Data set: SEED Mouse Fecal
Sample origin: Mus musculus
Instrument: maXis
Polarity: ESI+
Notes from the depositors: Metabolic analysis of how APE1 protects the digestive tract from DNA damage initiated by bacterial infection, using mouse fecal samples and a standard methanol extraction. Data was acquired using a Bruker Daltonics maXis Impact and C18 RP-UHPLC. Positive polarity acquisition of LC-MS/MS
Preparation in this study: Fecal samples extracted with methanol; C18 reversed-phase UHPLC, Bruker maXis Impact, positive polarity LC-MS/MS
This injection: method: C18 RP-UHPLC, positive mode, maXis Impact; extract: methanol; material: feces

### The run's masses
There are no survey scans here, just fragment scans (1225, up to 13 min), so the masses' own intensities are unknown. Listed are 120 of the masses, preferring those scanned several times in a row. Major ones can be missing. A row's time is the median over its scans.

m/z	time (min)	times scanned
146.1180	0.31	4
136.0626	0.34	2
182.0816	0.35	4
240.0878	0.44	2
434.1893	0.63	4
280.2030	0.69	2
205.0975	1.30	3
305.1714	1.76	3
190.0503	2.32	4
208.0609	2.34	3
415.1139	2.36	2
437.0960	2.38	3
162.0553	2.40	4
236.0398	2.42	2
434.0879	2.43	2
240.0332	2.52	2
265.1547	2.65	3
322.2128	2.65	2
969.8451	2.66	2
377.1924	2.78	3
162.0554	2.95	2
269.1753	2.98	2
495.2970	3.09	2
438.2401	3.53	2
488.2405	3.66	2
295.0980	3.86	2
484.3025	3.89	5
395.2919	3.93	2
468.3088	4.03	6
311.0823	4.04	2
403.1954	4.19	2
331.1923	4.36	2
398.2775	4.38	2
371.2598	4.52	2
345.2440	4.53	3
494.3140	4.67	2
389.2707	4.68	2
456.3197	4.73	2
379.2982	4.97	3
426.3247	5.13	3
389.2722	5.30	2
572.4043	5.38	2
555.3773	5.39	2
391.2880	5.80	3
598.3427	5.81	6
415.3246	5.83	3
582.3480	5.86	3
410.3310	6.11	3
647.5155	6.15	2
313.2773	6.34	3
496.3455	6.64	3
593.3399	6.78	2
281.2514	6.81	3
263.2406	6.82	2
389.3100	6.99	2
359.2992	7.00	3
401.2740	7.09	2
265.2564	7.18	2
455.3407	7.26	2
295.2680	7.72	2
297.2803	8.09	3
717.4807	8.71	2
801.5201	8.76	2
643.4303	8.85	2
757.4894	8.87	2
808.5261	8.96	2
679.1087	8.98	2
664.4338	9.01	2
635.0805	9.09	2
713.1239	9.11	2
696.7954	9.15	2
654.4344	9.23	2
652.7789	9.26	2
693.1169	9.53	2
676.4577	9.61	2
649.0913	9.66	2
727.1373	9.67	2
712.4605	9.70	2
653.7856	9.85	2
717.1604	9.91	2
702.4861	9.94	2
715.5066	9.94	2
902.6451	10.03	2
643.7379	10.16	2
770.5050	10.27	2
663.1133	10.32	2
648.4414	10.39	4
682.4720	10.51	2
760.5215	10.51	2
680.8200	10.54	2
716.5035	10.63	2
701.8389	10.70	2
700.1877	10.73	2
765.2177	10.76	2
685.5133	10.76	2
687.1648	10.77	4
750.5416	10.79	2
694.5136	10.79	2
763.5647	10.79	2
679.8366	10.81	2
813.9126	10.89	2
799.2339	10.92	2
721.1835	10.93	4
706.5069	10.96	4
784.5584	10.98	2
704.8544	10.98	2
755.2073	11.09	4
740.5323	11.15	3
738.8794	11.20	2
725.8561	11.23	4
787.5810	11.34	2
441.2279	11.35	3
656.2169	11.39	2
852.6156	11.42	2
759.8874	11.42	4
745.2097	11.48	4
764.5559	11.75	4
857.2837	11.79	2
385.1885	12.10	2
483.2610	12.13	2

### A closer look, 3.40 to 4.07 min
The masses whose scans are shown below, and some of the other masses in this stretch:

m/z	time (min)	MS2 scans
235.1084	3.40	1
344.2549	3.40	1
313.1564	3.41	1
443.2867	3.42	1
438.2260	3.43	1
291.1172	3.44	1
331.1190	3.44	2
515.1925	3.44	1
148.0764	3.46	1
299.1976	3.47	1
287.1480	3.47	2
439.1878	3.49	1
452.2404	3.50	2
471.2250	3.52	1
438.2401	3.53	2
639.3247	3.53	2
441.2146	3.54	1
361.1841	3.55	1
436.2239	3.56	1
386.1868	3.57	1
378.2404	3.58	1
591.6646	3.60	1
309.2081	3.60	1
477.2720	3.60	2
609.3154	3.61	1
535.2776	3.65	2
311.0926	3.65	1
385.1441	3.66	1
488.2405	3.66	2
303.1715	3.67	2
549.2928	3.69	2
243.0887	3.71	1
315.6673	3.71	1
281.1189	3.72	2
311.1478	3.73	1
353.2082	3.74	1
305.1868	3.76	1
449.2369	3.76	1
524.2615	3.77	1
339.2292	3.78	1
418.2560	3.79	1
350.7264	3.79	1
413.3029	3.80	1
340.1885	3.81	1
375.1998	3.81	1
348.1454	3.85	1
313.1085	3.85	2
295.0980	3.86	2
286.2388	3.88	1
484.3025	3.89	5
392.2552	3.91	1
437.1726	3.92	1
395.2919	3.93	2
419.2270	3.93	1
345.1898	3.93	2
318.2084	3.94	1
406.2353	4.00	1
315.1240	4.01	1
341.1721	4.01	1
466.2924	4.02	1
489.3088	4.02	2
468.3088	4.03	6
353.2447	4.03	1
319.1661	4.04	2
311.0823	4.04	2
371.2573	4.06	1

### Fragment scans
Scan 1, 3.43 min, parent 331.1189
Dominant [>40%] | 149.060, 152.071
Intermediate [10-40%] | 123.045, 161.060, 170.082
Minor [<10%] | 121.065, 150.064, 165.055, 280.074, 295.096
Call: Tentative composition C18H19O6+. This scan alone may not settle the call.
Fragment ions: 121.065 = C8H9O+; 123.045 = C7H7O2+; 149.060 = C9H9O2+; 161.060 = C10H9O2+; 165.055 = C9H9O3+; 295.096 = C18H15O4+ (2 H2O lost)

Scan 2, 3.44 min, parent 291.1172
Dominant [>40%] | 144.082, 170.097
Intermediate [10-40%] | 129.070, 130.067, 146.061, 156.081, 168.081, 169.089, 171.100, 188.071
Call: C15H19N2O2S+; most likely C15H18N2O2S as [M+H]+. No structure assigned.
Fragment ions: 129.070 = C10H9+; 130.067 = C9H8N+; 144.082 = C10H10N+; 146.061 = C9H8NO+; 156.081 = C11H10N+; 168.081 = C12H10N+; 170.097 = C12H12N+; 188.071 = C11H10NO2+
Possible structures for C15H18N2O2S [M+H]+ (probability): CSCCC1NC(C(=O)O)Cc2c1[nH]c1ccccc21 (in silico) (0.18); other (0.82)

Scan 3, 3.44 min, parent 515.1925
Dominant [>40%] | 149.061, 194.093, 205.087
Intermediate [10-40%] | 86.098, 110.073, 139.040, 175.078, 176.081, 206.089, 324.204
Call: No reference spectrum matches. No confident formula. By mass alone: 86.098 C5H12N+.

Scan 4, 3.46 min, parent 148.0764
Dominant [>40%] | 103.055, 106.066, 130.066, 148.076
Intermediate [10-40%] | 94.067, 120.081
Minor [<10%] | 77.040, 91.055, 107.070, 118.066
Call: [M+H]+ of C9H9NO, probably O=C1CCc2ccccc2N1.
Fragment ions: 77.040 = C6H5+ phenyl; 91.055 = C7H7+ benzyl/tropylium; 94.067 = C6H8N+ (C3H2O lost); 103.055 = C8H7+ (CH3NO lost); 106.066 = C7H8N+ (C2H2O lost); 118.066 = C8H8N+ (CH2O lost); 120.081 = C8H10N+ (CO lost); 130.066 = C9H8N+ (H2O lost); 148.076 = C9H10NO+ (precursor)
Possible structures for C9H9NO [M+H]+ (probability): O=C1CCc2ccccc2N1 (0.82); other (0.18)

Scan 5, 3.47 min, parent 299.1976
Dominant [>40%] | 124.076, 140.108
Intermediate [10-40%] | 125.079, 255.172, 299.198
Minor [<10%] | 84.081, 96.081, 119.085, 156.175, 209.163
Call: Tentative composition C18H28NaO2+. Another ion of the same compound would help confirm this. Much of the strong signal is not assigned to this ion.

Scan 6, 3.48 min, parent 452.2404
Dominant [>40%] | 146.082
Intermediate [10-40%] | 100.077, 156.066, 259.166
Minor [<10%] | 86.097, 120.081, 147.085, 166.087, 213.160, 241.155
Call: C22H34N3O7+; most likely C22H33N3O7 as [M+H]+. No structure assigned.
Fragment ions: 86.097 = C5H12N+; 100.077 = C5H10NO+; 146.082 = C6H12NO3+; 156.066 = C7H10NO3+; 213.160 = C11H21N2O2+; 241.155 = C12H21N2O3+; 259.166 = C12H23N2O4+

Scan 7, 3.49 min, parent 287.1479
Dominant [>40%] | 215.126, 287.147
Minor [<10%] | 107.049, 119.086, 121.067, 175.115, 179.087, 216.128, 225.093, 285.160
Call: Tentative composition C12H24NaO6+. This scan alone may not settle the call.
Fragment ions: 215.126 = C9H20NaO4+ (C3H4O2 lost); 287.147 = C12H24NaO6+ (precursor)

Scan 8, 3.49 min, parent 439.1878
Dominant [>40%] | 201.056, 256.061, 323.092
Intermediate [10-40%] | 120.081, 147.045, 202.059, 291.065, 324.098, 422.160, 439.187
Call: C24H27N2O6+; most likely C24H26N2O6 as [M+H]+. No structure assigned. This scan alone may not settle the call.
Fragment ions: 120.081 = C8H10N+; 147.045 = C9H7O2+; 201.056 = C12H9O3+; 256.061 = C14H10NO4+; 323.092 = C19H15O5+; 422.160 = C24H24NO6+ (NH3 lost); 439.187 = C24H27N2O6+ (precursor)

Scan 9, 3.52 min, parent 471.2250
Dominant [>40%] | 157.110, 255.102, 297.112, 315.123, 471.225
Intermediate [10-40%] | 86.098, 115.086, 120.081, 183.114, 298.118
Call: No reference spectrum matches. No confident formula. By mass alone: 115.086 C5H11N2O+, 86.098 C5H12N+.

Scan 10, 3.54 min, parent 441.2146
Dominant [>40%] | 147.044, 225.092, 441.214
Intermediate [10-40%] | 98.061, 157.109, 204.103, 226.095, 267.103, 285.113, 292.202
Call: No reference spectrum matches. Formula candidates: C23H29N4O5+, score 0.54. If right, neutral C23H28N4O5, [M+H]+. Under C23H29N4O5+: fragment formulas: 285.113 C17H17O4+, 267.103 C17H15O3+, 225.092 C15H13O2+, 204.103 C12H14NO2+, 157.109 C6H13N4O+, 147.044 C9H7O2+, 98.061 C5H8NO+.

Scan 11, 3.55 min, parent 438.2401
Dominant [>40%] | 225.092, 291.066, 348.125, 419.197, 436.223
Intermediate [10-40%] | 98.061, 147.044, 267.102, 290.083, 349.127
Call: The ion is C25H32N3O4+. This scan alone may not settle the call.

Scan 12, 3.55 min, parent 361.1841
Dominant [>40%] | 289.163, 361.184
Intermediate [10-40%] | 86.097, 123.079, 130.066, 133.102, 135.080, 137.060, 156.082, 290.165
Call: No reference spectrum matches. No confident formula. By mass alone: 133.102 C10H13+, 130.066 C9H8N+, 86.097 C5H12N+.

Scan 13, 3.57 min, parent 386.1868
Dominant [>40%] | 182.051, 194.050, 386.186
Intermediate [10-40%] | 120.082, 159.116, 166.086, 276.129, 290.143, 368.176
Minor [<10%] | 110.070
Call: Formula only (level 4): C21H24FN3O3, [M+H]+.
Fragment ions: 159.116 = C7H15N2O2+; 166.086 = C9H12NO2+; 368.176 = C21H23FN3O2+ (H2O lost); 386.186 = C21H25FN3O3+ (precursor)

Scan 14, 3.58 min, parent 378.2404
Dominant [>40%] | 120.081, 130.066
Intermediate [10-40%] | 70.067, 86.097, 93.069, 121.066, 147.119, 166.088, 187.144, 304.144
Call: Tentatively Leu-Val-Phe, CC(C)CC(N)C(=O)NC(C(=O)NC(Cc1ccccc1)C(=O)O)C(C)C or a related isomer (C20H31N3O4, [M+H]+). This scan alone may not settle the call.
Fragment ions: 70.067 = C4H8N+; 86.097 = C5H12N+; 93.069 = C7H9+; 120.081 = C8H10N+; 121.066 = C8H9O+; 130.066 = C9H8N+; 147.119 = C11H15+; 166.088 = C9H12NO2+; 187.144 = C9H19N2O2+
Possible structures for C20H31N3O4 [M+H]+ (probability): Leu-Val-Phe, CC(C)CC(N)C(=O)NC(C(=O)NC(Cc1ccccc1)C(=O)O)C(C)C (0.18); Val-Leu-Phe, CC(C)CC(NC(=O)C(N)C(C)C)C(=O)NC(Cc1ccccc1)C(=O)O (0.04); Ile-Val-Phe, CCC(C)C(N)C(=O)NC(C(=O)NC(Cc1ccccc1)C(=O)O)C(C)C (0.03); other (0.75)

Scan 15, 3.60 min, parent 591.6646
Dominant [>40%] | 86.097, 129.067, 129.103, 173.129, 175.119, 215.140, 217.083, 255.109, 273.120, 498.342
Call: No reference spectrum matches. No confident formula. By mass alone: 86.097 C5H12N+.

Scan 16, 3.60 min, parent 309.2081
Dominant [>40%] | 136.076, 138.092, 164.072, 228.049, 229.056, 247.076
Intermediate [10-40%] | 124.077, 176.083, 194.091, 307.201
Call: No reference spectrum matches. No confident formula.

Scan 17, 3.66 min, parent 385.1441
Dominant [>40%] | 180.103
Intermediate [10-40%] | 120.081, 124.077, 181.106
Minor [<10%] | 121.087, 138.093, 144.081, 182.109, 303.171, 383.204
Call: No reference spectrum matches. Formula candidates: C17H25N2O6S+, score 0.10.

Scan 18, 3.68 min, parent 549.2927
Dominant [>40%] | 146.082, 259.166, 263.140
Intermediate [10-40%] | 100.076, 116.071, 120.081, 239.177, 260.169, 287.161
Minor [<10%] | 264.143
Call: Tentative composition C27H41N4O8+.
Fragment ions: 100.076 = C5H10NO+; 116.071 = C5H10NO2+; 120.081 = C8H10N+; 146.082 = C6H12NO3+; 239.177 = C13H23N2O2+; 259.166 = C12H23N2O4+; 263.140 = C14H19N2O3+

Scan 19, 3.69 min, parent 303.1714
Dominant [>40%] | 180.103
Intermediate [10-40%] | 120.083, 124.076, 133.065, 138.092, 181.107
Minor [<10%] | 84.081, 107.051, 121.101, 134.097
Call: C17H23N2O3+; most likely C17H22N2O3 as [M+H]+. No structure assigned. This scan alone may not settle the call.
Fragment ions: 84.081 = C5H10N+; 107.051 = C7H7O+; 120.083 = C8H10N+; 121.101 = C9H13+; 124.076 = C7H10NO+; 133.065 = C9H9O+; 134.097 = C9H12N+; 138.092 = C8H12NO+; 180.103 = C10H14NO2+

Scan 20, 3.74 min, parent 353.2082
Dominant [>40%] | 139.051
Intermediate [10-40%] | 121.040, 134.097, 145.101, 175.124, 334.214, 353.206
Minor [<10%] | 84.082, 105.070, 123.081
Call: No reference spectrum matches. Formula candidates: C18H29N2O5+, score 0.24. By mass alone: 84.082 C5H10N+.

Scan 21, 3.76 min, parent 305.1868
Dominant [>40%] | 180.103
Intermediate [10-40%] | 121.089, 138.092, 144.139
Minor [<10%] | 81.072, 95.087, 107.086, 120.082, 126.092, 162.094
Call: Tentative composition C17H25N2O3+. This scan alone may not settle the call.
Fragment ions: 81.072 = C6H9+; 95.087 = C7H11+; 107.086 = C8H11+; 120.082 = C8H10N+; 126.092 = C7H12NO+; 138.092 = C8H12NO+; 144.139 = C8H18NO+; 162.094 = C10H12NO+; 180.103 = C10H14NO2+

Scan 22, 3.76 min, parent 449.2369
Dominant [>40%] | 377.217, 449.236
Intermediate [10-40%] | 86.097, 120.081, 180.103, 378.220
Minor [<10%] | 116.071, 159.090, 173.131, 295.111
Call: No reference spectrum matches. No confident formula. By mass alone: 116.071 C5H10NO2+, 86.097 C5H12N+.

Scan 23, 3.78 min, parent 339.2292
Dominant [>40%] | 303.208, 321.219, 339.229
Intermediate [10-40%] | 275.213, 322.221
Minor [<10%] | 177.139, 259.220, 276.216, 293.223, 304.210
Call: C18H31N2O4+; most likely C18H30N2O4 as [M+H]+. No structure assigned. Likely class: Fatty Acyls.
Fragment ions: 275.213 = C17H27N2O+ (CH2O2 + H2O lost); 293.223 = C17H29N2O2+ (CH2O2 lost); 303.208 = C18H27N2O2+ (2 H2O lost); 321.219 = C18H29N2O3+ (H2O lost); 339.229 = C18H31N2O4+ (precursor)

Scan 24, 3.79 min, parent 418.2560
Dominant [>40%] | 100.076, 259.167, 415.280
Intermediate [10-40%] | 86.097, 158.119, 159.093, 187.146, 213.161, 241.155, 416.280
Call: Tentative composition C22H33N4O4+. The selected precursor is its M+1 isotope peak.

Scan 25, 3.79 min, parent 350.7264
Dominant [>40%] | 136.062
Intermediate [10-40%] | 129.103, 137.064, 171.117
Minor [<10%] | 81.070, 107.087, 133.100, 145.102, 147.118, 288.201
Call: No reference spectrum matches. No confident formula. By mass alone: 107.087 C8H11+.

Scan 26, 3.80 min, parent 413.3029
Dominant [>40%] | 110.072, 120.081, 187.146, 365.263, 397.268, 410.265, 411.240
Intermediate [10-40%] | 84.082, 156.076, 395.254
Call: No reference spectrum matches. No confident formula. By mass alone: 84.082 C5H10N+.

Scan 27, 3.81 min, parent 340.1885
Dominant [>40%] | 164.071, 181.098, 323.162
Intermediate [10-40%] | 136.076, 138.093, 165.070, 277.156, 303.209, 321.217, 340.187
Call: Tentative composition C16H26N3O5+. This scan alone may not settle the call.
Fragment ions: 136.076 = C8H10NO+; 138.093 = C8H12NO+; 164.071 = C9H10NO2+; 165.070 = C13H9+; 181.098 = C9H13N2O2+; 277.156 = C15H21N2O3+ (CH5NO2 lost); 323.162 = C16H23N2O5+ (NH3 lost); 340.187 = C16H26N3O5+ (precursor)

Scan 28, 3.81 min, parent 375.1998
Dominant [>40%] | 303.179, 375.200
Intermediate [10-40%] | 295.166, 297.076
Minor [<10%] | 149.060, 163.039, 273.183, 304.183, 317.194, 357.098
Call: C16H32NaO8+; most likely C16H32O8 as [M+Na]+. No structure assigned. This scan alone may not settle the call.
Fragment ions: 149.060 = C9H9O2+; 375.200 = C16H32NaO8+ (precursor)
Possible structures for C16H32O8 [M+Na]+ (probability): CCCOCCOCCOCCOCCOCCOCCC(=O)O (0.07); CC(C)OCCOCCOCCOCCOCCOCCC(=O)O (0.06); other (0.87)

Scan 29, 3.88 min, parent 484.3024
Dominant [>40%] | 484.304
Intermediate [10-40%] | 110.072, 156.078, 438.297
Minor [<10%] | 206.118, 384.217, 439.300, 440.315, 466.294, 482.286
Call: Tentative composition C24H42N3O7+.
Fragment ions: 110.072 = C5H8N3+; 156.078 = C6H10N3O2+; 206.118 = C12H16NO2+; 438.297 = C23H40N3O5+ (CH2O2 lost); 440.315 = C23H42N3O5+ (CO2 lost); 466.294 = C24H40N3O6+ (H2O lost); 484.304 = C24H42N3O7+ (precursor)

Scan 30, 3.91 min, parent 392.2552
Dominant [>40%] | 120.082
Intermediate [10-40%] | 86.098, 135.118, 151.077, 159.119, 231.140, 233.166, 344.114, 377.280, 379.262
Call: C21H34N3O4+; most likely C21H33N3O4 as [M+H]+. No structure assigned. This scan alone may not settle the call.
Fragment ions: 86.098 = C5H12N+; 120.082 = C8H10N+; 135.118 = C10H15+; 151.077 = C9H11O2+; 159.119 = C12H15+; 231.140 = C15H19O2+; 233.166 = C14H21N2O+
Possible structures for C21H33N3O4 [M+H]+ (probability): Leu-Phe-Leu, CC(C)CC(N)C(=O)NC(Cc1ccccc1)C(=O)NC(CC(C)C)C(=O)O (0.09); Leu-Leu-Phe, CC(C)CC(N)C(=O)NC(CC(C)C)C(=O)NC(Cc1ccccc1)C(=O)O (0.05); Leu-Phe-Ile, CCC(C)C(NC(=O)C(Cc1ccccc1)NC(=O)C(N)CC(C)C)C(=O)O (0.03); other (0.83)

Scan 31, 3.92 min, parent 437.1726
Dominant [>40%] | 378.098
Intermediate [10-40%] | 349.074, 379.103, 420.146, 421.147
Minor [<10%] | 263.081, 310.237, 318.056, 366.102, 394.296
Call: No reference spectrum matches. Formula candidates: C16H29N4O8S+, score 0.27; C22H27ClN4NaO2+, score 0.15. Neutral losses: NH3 to 420.146, C3H9N to 378.098.

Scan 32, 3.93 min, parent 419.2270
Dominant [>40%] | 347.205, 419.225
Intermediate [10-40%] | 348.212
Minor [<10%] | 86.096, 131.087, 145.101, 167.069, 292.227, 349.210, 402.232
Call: C18H36NaO9+; most likely C18H36O9 as [M+Na]+. No structure assigned.
Possible structures for C18H36O9 [M+Na]+ (probability): CCCOCCOCCOCCOCCOCCOCCOCCC(=O)O (0.06); O=C(O)CCOCCCOCCCOCCCOCCCOCC(O)CO (in silico) (0.04); CC(C)OCCOCCOCCOCCOCCOCCOCCC(=O)O (0.04); COCCOCCOCCOCCOCCCOCCCOCCC(=O)O (in silico) (0.03); other (0.83)

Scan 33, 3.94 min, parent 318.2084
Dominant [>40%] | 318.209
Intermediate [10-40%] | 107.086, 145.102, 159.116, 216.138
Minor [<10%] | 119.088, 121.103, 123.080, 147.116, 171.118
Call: Tentative composition C19H28NO3+.
Fragment ions: 107.086 = C8H11+; 119.088 = C9H11+; 121.103 = C9H13+; 123.080 = C8H11O+; 145.102 = C11H13+; 147.116 = C11H15+; 159.116 = C12H15+; 171.118 = C13H15+; 216.138 = C14H18NO+; 318.209 = C19H28NO3+ (precursor)

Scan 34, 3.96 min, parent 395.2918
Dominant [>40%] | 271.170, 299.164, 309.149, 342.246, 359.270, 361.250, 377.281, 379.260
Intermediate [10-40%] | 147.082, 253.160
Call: Tentative composition C22H39N2O4+. This scan alone may not settle the call.
Fragment ions: 147.082 = C10H11O+; 342.246 = C22H32NO2+ (2 H2O + NH3 lost); 359.270 = C22H35N2O2+ (2 H2O lost); 361.250 = C21H33N2O3+; 377.281 = C22H37N2O3+ (H2O lost); 379.260 = C21H35N2O4+ (CH4 lost)

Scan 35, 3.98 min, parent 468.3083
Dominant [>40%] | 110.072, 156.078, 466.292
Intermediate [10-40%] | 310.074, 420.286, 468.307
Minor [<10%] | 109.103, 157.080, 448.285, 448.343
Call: Tentative composition C24H42N3O6+.
Fragment ions: 109.103 = C8H13+; 110.072 = C5H8N3+; 156.078 = C6H10N3O2+; 420.286 = C23H38N3O4+ (CH4O2 lost); 468.307 = C24H42N3O6+ (precursor)

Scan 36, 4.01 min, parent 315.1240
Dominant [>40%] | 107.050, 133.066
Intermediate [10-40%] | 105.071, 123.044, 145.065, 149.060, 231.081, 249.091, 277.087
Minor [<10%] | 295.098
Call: C18H19O5+; most likely C18H18O5 as [M+H]+. No structure assigned.
Fragment ions: 105.071 = C8H9+; 107.050 = C7H7O+; 123.044 = C7H7O2+; 133.066 = C9H9O+; 145.065 = C10H9O+; 149.060 = C9H9O2+; 231.081 = C17H11O+; 249.091 = C17H13O2+
Possible structures for C18H18O5 [M+H]+ (probability): 5-Hydroxyenterolactone, O=C1OCC(Cc2cccc(O)c2)C1Cc1cc(O)cc(O)c1 (0.21); 4'-Hydroxyenterolactone, O=C1OCC(Cc2ccc(O)c(O)c2)C1Cc1cccc(O)c1 (0.10); 4-Hydroxyenterolactone, O=C1OCC(Cc2cccc(O)c2)C1Cc1ccc(O)c(O)c1 (0.08); 2-Hydroxyenterolactone, O=C1OCC(Cc2cccc(O)c2)C1Cc1cccc(O)c1O (0.04); 6-Hydroxyenterolactone, O=C1OCC(Cc2cccc(O)c2)C1Cc1cc(O)ccc1O (0.04); other (0.53)

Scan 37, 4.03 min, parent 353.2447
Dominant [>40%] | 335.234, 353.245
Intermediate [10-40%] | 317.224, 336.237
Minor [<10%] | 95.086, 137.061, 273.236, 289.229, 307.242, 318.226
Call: The ion is C19H33N2O4+.
Fragment ions: 289.229 = C18H29N2O+ (CH2O2 + H2O lost); 317.224 = C19H29N2O2+ (2 H2O lost); 335.234 = C19H31N2O3+ (H2O lost)

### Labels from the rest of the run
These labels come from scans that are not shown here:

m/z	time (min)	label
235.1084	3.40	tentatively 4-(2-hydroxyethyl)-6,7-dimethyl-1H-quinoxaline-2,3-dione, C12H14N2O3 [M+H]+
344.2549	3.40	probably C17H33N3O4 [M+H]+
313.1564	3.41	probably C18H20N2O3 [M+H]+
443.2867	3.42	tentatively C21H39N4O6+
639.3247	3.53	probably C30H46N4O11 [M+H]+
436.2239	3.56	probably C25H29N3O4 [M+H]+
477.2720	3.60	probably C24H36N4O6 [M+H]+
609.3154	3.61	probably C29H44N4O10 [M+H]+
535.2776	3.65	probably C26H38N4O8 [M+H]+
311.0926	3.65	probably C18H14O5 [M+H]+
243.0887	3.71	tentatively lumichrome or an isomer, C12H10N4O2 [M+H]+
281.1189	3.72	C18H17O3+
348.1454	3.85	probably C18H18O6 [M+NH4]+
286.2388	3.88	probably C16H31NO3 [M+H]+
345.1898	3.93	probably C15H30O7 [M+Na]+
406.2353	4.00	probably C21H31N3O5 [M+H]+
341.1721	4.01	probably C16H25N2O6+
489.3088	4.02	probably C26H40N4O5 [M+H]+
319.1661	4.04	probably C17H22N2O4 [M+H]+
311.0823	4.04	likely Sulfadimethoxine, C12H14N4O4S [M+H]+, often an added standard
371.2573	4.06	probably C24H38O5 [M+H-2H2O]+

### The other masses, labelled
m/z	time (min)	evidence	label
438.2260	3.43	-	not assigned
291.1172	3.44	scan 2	probably C15H18N2O2S [M+H]+
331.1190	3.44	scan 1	tentatively C18H19O6+
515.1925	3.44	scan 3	not assigned
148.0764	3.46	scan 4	likely O=C1CCc2ccccc2N1, C9H9NO [M+H]+
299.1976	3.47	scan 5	tentatively C18H28NaO2+ (the spectrum may be mixed)
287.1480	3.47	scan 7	tentatively C12H24NaO6+
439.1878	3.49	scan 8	probably C24H26N2O6 [M+H]+
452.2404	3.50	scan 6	probably C22H33N3O7 [M+H]+
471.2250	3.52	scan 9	not assigned
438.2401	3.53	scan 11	probably C25H32N3O4+
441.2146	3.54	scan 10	not assigned
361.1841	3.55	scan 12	not assigned
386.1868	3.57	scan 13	probably C21H24FN3O3 [M+H]+
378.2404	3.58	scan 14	tentatively Leu-Val-Phe or an isomer, C20H31N3O4 [M+H]+
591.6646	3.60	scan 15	not assigned
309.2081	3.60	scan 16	not assigned
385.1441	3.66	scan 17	not assigned
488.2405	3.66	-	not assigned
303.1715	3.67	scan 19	probably C17H22N2O3 [M+H]+
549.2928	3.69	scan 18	tentatively C27H41N4O8+
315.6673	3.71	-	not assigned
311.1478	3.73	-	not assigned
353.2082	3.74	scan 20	not assigned
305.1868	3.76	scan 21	tentatively C17H25N2O3+
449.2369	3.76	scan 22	not assigned
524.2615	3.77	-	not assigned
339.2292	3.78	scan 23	probably C18H30N2O4 [M+H]+
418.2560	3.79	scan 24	perhaps an isotope peak of C22H33N4O4+
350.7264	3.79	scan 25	not assigned
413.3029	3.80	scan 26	not assigned
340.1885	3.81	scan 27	tentatively C16H26N3O5+
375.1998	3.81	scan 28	probably C16H32O8 [M+Na]+
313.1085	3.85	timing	probably [M+H-H2O]+ of the molecule that gives 348.1454 (C18H18O6)
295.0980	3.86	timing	probably [M+H-2H2O]+ of the molecule that gives 348.1454 (C18H18O6)
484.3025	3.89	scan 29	tentatively C24H42N3O7+
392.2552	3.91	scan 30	probably C21H33N3O4 [M+H]+
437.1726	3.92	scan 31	not assigned
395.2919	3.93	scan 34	tentatively C22H39N2O4+
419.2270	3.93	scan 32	probably C18H36O9 [M+Na]+
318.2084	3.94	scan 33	tentatively C19H28NO3+
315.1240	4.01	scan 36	probably C18H18O5 [M+H]+
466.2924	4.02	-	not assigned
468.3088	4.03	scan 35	tentatively C24H42N3O6+
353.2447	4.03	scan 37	C19H33N2O4+

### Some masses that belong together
- At 3.85 min, 3 masses probably come from one molecule, C18H18O6: 348.1454 [M+NH4]+, 313.1085 [M+H-H2O]+ and 295.0980 [M+H-2H2O]+.